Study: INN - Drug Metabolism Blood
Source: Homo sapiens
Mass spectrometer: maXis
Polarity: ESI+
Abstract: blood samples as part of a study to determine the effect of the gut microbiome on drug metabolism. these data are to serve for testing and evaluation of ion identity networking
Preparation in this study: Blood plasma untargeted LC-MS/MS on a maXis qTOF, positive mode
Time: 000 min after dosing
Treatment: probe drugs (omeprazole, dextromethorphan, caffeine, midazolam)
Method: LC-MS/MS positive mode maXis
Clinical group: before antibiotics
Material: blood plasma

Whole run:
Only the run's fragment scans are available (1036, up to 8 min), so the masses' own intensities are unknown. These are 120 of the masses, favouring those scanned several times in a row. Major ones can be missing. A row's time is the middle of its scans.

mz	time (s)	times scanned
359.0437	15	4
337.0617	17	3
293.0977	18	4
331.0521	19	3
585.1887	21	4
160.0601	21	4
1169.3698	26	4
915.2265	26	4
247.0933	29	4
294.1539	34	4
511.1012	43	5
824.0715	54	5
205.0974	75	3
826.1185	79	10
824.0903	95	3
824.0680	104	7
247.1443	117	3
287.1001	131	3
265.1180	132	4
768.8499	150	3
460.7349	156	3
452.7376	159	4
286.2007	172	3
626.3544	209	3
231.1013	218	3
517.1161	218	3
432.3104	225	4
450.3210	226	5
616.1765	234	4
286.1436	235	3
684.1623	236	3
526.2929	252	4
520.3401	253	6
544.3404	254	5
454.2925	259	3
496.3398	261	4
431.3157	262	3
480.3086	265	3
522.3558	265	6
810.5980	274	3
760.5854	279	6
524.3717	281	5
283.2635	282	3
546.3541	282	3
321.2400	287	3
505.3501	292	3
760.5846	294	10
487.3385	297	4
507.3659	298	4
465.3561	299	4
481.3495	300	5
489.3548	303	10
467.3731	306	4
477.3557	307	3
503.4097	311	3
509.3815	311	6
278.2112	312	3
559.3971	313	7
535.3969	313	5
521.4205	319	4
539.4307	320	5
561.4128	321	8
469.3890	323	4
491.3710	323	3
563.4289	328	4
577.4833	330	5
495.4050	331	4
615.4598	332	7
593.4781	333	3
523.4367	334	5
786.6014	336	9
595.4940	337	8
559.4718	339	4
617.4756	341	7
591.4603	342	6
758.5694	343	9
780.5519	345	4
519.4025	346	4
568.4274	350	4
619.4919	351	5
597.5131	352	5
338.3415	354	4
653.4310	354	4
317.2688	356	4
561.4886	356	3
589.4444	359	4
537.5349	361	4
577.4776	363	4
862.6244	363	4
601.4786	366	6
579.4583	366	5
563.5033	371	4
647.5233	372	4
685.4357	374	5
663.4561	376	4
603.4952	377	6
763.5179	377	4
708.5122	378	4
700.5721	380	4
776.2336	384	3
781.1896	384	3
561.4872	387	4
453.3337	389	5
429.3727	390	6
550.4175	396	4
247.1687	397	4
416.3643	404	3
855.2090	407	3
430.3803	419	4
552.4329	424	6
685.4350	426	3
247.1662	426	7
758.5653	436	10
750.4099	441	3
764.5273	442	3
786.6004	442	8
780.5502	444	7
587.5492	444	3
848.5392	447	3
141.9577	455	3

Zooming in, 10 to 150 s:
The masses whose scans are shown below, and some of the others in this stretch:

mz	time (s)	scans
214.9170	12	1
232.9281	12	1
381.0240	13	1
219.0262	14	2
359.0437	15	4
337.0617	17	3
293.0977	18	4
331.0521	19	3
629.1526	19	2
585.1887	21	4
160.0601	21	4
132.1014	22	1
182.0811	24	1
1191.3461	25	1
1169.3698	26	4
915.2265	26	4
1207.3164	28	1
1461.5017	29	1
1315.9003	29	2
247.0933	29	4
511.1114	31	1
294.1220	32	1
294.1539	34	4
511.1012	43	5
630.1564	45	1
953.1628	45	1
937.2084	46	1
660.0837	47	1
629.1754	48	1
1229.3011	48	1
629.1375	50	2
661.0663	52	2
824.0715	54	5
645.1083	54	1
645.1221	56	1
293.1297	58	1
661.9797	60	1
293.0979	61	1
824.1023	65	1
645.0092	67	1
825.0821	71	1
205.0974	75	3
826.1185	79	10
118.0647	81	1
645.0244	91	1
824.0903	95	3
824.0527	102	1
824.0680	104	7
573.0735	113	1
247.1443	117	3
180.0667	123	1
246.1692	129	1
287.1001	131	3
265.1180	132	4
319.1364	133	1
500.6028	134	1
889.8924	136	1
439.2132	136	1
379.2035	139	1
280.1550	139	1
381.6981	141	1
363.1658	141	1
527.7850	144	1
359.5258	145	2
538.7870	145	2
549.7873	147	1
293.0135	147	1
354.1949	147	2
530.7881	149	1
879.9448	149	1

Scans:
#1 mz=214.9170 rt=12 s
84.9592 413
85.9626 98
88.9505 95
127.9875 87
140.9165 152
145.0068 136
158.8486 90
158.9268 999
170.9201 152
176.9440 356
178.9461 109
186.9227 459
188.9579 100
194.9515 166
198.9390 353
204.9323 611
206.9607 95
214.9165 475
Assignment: Likely inorganic or metal-containing ion. Estimated probability 0.65.

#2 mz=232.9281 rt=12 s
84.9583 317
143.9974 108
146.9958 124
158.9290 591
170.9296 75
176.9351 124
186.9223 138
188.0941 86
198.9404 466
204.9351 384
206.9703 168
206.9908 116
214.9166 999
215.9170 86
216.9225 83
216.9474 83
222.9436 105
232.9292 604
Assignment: Likely inorganic or metal-containing ion. Estimated probability 0.80.

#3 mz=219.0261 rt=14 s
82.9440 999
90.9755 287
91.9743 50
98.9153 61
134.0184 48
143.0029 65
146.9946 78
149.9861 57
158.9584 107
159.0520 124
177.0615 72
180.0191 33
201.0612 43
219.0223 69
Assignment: Likely inorganic or metal-containing ion. A better scan would help confirm this. Estimated probability 0.78.

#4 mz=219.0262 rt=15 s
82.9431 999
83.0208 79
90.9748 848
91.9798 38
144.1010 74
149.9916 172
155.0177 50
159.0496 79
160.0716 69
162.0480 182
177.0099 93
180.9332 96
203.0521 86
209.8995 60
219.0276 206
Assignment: Likely inorganic or metal-containing ion. Estimated probability 0.80.

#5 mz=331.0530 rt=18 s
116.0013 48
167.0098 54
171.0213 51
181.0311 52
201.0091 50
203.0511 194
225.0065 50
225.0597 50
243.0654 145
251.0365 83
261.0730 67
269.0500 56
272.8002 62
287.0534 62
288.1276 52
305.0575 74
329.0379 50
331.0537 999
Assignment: The ion is C10H16KN2O8+. This ion alone may not settle the call.

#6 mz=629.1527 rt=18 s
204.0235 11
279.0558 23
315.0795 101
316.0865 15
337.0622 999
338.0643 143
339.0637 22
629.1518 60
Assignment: Formula candidates: C27H33O15S+ 0.10. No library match.

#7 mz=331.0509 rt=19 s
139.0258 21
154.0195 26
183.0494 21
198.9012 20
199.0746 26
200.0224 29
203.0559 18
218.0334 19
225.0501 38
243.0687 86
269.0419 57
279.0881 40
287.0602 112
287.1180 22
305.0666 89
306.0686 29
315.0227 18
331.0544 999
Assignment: Precursor loses CO2 to 287.0602. No confident formula. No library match.

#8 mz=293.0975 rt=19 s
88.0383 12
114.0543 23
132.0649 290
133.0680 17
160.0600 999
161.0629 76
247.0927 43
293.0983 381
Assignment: EDTA, C10H16N2O8, [M+H]+, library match (level 2). SMILES O=C(O)CN(CCN(CC(=O)O)CC(=O)O)CC(=O)O.
Peak formulas, by exact mass:
- 88.0383 C3H6NO2+
- 114.0543 C5H8NO2+
- 132.0649 C5H10NO3+
- 160.0600 C6H10NO4+ from *CCN(CC(=O)O)CC(=O)O
- 247.0927 C9H15N2O6+ loss of CH2O2
- 293.0983 precursor

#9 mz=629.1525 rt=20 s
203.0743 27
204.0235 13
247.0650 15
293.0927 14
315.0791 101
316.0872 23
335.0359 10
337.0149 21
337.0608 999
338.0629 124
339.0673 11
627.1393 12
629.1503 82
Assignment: Formula candidates: C27H35O13P2+ 0.09. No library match.

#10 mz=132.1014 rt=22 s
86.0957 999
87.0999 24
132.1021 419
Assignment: Tentatively Leucine, CC(C)CC(N)C(=O)O or a related isomer (C6H13NO2, [M+H]+). Estimated probability 0.56.
Peak formulas, by exact mass:
- 86.0957 C5H12N+ loss of CH2O2
- 132.1021 precursor

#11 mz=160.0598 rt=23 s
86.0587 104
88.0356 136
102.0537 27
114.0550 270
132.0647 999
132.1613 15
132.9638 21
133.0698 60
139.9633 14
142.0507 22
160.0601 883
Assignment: Likely formula C6H9NO4 ([M+H]+, ion C6H10NO4+). Estimated probability 0.72.
Structure candidates, most likely first:
- 2-(2-oxomorpholin-4-yl)acetic acid, O=C(O)CN1CCOC(=O)C1 as [M+H]+, p=0.11
- N-(2-hydroxyethyl)iminodiacetic acid, O=C(O)CN(CCO)CC(=O)O as [M+H-H2O]+, p=0.07
- other, p=0.82
Peak formulas, by exact mass:
- 114.0550 C5H8NO2+ loss of CH2O2
- 132.0647 C5H10NO3+ loss of CO
- 160.0601 precursor

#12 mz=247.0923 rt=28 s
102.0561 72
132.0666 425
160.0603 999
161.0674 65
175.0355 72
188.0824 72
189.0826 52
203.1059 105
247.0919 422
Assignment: Best ion formula, uncertain: C9H15N2O6+. This spectrum alone may not be enough to confirm it. Estimated probability 0.71.
Peak formulas, by exact mass:
- 160.0603 C6H10NO4+ loss of C3H5NO2
- 247.0919 precursor

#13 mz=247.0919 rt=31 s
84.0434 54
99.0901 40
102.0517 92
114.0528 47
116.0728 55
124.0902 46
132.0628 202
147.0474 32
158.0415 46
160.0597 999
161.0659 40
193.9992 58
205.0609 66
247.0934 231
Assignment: Best ion formula, uncertain: C9H15N2O6+. This spectrum alone may not be enough to confirm it. Estimated probability 0.79.
Peak formulas, by exact mass:
- 84.0434 C4H6NO+
- 160.0597 C6H10NO4+ loss of C3H5NO2
- 247.0934 precursor

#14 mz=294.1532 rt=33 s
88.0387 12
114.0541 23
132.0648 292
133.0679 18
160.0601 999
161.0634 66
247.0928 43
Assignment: Likely formula C12H23NO7 ([M+H]+, ion C12H24NO7+). Estimated probability 0.77. Likely class: Carboxylic acids and derivatives.
Peak formulas, by exact mass:
- 132.0648 C5H10NO3+
- 160.0601 C6H10NO4+

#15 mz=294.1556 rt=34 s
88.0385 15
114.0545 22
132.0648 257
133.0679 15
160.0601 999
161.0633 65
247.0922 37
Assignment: Likely formula C12H23NO7 ([M+H]+, ion C12H24NO7+). Estimated probability 0.77.
Peak formulas, by exact mass:
- 132.0648 C5H10NO3+
- 160.0601 C6H10NO4+

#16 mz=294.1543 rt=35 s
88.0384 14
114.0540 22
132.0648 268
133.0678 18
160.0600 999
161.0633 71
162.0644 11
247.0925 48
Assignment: Likely formula C12H23NO7 ([M+H]+, ion C12H24NO7+). Estimated probability 0.77. Likely class: Carboxylic acids and derivatives.
Peak formulas, by exact mass:
- 132.0648 C5H10NO3+
- 160.0600 C6H10NO4+

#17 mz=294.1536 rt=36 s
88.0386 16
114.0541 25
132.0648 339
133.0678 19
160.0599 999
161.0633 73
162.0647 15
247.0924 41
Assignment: Likely formula C12H23NO7 ([M+H]+, ion C12H24NO7+). Estimated probability 0.77.
Peak formulas, by exact mass:
- 132.0648 C5H10NO3+
- 160.0599 C6H10NO4+

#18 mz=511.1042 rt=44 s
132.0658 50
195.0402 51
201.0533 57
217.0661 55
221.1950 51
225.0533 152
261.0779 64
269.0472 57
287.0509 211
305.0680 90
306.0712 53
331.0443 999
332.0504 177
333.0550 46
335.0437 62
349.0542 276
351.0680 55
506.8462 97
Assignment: Formula candidates: C18H27N2O11S2+ 0.11. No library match.

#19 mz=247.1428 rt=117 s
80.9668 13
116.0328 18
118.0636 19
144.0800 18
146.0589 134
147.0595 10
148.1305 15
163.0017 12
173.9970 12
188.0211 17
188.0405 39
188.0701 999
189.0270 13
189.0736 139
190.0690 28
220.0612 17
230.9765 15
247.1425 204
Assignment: The ion is C14H19N2O2+. A better scan would help confirm this. Estimated probability 0.97.
Peak formulas, by exact mass:
- 146.0589 C9H8NO+
- 188.0701 C11H10NO2+ loss of C3H9N
- 247.1425 precursor

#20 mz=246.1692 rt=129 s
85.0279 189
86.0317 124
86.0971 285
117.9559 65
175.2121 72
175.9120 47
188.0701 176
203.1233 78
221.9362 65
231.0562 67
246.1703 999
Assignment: Best ion formula, uncertain: C12H24NO4+. A better scan would help confirm this.

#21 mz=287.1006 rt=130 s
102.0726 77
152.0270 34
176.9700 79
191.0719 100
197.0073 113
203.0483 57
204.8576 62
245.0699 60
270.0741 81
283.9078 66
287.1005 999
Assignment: The ion is C13H16N2NaO4+. A better scan would help confirm this.

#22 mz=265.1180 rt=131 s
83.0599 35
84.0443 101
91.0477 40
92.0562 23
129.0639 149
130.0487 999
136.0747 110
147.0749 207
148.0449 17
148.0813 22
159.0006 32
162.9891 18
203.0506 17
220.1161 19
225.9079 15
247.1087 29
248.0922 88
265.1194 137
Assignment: C13H16N2O4, seen as [M+H]+. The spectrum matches Phenylacetylglutamine, NC(=O)CCC(NC(=O)Cc1ccccc1)C(=O)O (MSI level 2).
Peak formulas, by exact mass:
- 84.0443 C4H6NO+
- 130.0487 C5H8NO3+ from *C(CCC(N)=O)C(=O)O
- 136.0747 C8H10NO+ from *NC(=O)Cc1ccccc1
- 147.0749 C5H11N2O3+ from *NC(CCC(N)=O)C(=O)O
- 248.0922 C13H14NO4+ loss of NH3
- 265.1194 precursor

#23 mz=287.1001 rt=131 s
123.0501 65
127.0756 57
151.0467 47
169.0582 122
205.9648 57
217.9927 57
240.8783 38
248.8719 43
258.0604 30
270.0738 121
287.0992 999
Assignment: Elutes with scan 22, and together they fit one molecule, C13H16N2O4, as [M+H]+ there and [M+Na]+ here. [M+Na]+ of C13H16N2O4; best candidate, uncertain: Phenylacetylglutamine, NC(=O)CCC(NC(=O)Cc1ccccc1)C(=O)O. Estimated probability 0.56.
Structure candidates for C13H16N2O4 [M+Na]+, most likely first:
- Phenylacetylglutamine, NC(=O)CCC(NC(=O)Cc1ccccc1)C(=O)O, p=0.56
- other, p=0.44
Peak formulas, by exact mass:
- 127.0756 C7H11O2+
- 151.0467 C5H8N2NaO2+
- 169.0582 C5H10N2NaO3+
- 258.0604 C11H11N2NaO4+•
- 270.0738 C13H13NNaO4+ loss of NH3
- 287.0992 precursor

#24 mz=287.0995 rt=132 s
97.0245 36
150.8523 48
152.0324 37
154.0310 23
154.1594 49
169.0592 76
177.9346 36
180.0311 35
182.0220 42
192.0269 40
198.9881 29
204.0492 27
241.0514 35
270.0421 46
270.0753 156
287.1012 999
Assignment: Comes out with scan 22, and together they fit one molecule, C13H16N2O4, as [M+H]+ there and [M+Na]+ here. So this ion is probably C13H16N2NaO4+.

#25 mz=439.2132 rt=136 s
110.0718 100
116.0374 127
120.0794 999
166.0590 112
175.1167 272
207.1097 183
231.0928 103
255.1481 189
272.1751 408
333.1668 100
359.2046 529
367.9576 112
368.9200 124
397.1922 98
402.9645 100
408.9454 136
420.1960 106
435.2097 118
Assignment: Low-mass fragments fit 120.0794 C8H10N+. Commonly read as 120.0794 (phenylalanine immonium), though other structures fit. No confident formula. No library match.

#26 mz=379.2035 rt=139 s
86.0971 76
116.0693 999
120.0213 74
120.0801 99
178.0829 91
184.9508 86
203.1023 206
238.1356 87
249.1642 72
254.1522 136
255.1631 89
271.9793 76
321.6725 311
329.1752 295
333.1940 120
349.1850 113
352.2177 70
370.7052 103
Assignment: Low-mass fragments fit 120.0801 C8H10N+, 116.0693 C5H10NO2+, 86.0971 C5H12N+. No confident formula. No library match.

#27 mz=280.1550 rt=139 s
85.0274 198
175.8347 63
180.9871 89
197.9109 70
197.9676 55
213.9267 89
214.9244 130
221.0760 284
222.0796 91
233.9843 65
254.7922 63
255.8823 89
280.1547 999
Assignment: The ion is C15H22NO4+. A better scan would help confirm this.

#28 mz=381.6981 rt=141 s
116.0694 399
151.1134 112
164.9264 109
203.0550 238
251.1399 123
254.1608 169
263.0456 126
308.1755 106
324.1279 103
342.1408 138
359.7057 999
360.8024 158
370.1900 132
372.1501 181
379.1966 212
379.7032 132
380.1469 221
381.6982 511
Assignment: Low-mass fragments fit 116.0694 C5H10NO2+. No confident formula. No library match.

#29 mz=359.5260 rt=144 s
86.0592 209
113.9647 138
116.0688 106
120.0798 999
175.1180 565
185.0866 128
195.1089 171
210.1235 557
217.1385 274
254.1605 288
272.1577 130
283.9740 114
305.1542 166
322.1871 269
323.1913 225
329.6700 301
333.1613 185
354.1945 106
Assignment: Low-mass fragments fit 120.0798 C8H10N+, 86.0592 C4H8NO+. Commonly read as 120.0798 (phenylalanine immonium), though other structures fit. No confident formula. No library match.

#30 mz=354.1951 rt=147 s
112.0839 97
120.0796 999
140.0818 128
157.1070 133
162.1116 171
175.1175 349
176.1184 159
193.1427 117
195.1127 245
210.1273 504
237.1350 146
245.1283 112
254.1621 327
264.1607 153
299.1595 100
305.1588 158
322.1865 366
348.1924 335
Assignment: Low-mass fragments fit 157.1070 C6H13N4O+, 120.0796 C8H10N+. Commonly read as 120.0796 (phenylalanine immonium), though other structures fit. No confident formula. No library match.

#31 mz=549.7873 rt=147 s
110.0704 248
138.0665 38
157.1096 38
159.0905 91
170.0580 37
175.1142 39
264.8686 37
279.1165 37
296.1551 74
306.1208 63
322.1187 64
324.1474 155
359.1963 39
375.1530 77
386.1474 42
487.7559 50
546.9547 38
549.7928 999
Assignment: Low-mass fragments fit 159.0905 C10H11N2+, 110.0704 C5H8N3+. Commonly read as 159.0905 (tryptophan immonium), 110.0704 (histidine immonium), though other structures fit. No confident formula. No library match.

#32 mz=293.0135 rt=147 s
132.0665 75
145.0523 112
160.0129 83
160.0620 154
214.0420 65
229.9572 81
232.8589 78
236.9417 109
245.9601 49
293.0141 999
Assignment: Best ion formula, uncertain: C9H10N4NaO2S2+. This ion alone may not settle the call.

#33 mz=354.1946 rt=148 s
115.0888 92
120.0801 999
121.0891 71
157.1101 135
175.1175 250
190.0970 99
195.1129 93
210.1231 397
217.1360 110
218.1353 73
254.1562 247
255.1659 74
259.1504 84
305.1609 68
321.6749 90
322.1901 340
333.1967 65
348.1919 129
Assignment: Low-mass fragments fit 120.0801 C8H10N+. Commonly read as 120.0801 (phenylalanine immonium), though other structures fit. No confident formula. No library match.

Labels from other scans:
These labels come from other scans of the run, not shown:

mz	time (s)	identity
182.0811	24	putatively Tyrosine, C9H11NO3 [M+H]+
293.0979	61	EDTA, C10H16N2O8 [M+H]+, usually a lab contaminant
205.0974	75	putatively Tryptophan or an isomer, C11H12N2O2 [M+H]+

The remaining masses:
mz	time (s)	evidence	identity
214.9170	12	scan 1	probably an inorganic or metal-containing ion
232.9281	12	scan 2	probably an inorganic or metal-containing ion
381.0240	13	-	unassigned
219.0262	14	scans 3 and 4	probably an inorganic or metal-containing ion
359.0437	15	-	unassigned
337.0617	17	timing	probably [M+2Na-H]+ of the molecule that gives 293.0977 (putatively EDTA), usually a lab contaminant
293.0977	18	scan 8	putatively EDTA, C10H16N2O8 [M+H]+, usually a lab contaminant
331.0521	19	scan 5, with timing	probably [M+K]+ of the molecule that gives 293.0977 (putatively EDTA), usually a lab contaminant
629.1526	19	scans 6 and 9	unassigned
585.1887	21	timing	probably [2M+H]+ of the molecule that gives 293.0977 (putatively EDTA), usually a lab contaminant
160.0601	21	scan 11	probably C6H9NO4 [M+H]+
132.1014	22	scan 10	tentatively Leucine or an isomer, C6H13NO2 [M+H]+
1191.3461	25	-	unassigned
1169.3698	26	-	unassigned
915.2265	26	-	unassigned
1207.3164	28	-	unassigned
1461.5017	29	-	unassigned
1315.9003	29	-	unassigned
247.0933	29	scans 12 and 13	tentatively C9H15N2O6+
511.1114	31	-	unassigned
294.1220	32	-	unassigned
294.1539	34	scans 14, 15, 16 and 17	probably C12H23NO7 [M+H]+
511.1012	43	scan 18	unassigned
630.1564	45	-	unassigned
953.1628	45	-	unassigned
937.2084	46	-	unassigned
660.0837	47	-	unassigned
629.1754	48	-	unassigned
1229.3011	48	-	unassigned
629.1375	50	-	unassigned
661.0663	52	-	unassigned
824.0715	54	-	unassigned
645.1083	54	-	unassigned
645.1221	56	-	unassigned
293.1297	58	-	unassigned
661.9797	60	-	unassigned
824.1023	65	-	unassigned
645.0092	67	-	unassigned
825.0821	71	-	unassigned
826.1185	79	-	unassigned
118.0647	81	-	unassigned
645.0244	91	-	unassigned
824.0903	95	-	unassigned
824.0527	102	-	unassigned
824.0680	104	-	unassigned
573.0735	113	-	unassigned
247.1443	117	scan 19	probably C14H19N2O2+
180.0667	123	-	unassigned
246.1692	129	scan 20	tentatively C12H24NO4+
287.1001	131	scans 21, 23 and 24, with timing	probably [M+Na]+ of the molecule that gives 265.1180 (putatively Phenylacetylglutamine)
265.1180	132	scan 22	putatively Phenylacetylglutamine, C13H16N2O4 [M+H]+
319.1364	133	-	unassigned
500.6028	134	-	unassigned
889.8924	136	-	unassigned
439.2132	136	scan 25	unassigned
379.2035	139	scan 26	unassigned
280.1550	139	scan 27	probably C15H22NO4+
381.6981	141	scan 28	unassigned
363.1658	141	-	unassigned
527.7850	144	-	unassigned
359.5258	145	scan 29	unassigned
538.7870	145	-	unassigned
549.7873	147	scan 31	unassigned
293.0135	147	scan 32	tentatively C9H10N4NaO2S2+
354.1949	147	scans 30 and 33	unassigned
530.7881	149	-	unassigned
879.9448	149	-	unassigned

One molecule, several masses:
- At 18 s, 4 masses probably come from one molecule, putatively EDTA (C10H16N2O8), usually a lab contaminant: 293.0977 [M+H]+, 331.0521 [M+K]+, 337.0617 [M+2Na-H]+ and 585.1887 [2M+H]+.
- At 132 s, 2 masses probably come from one molecule, putatively Phenylacetylglutamine (C13H16N2O4): 265.1180 [M+H]+ and 287.1001 [M+Na]+.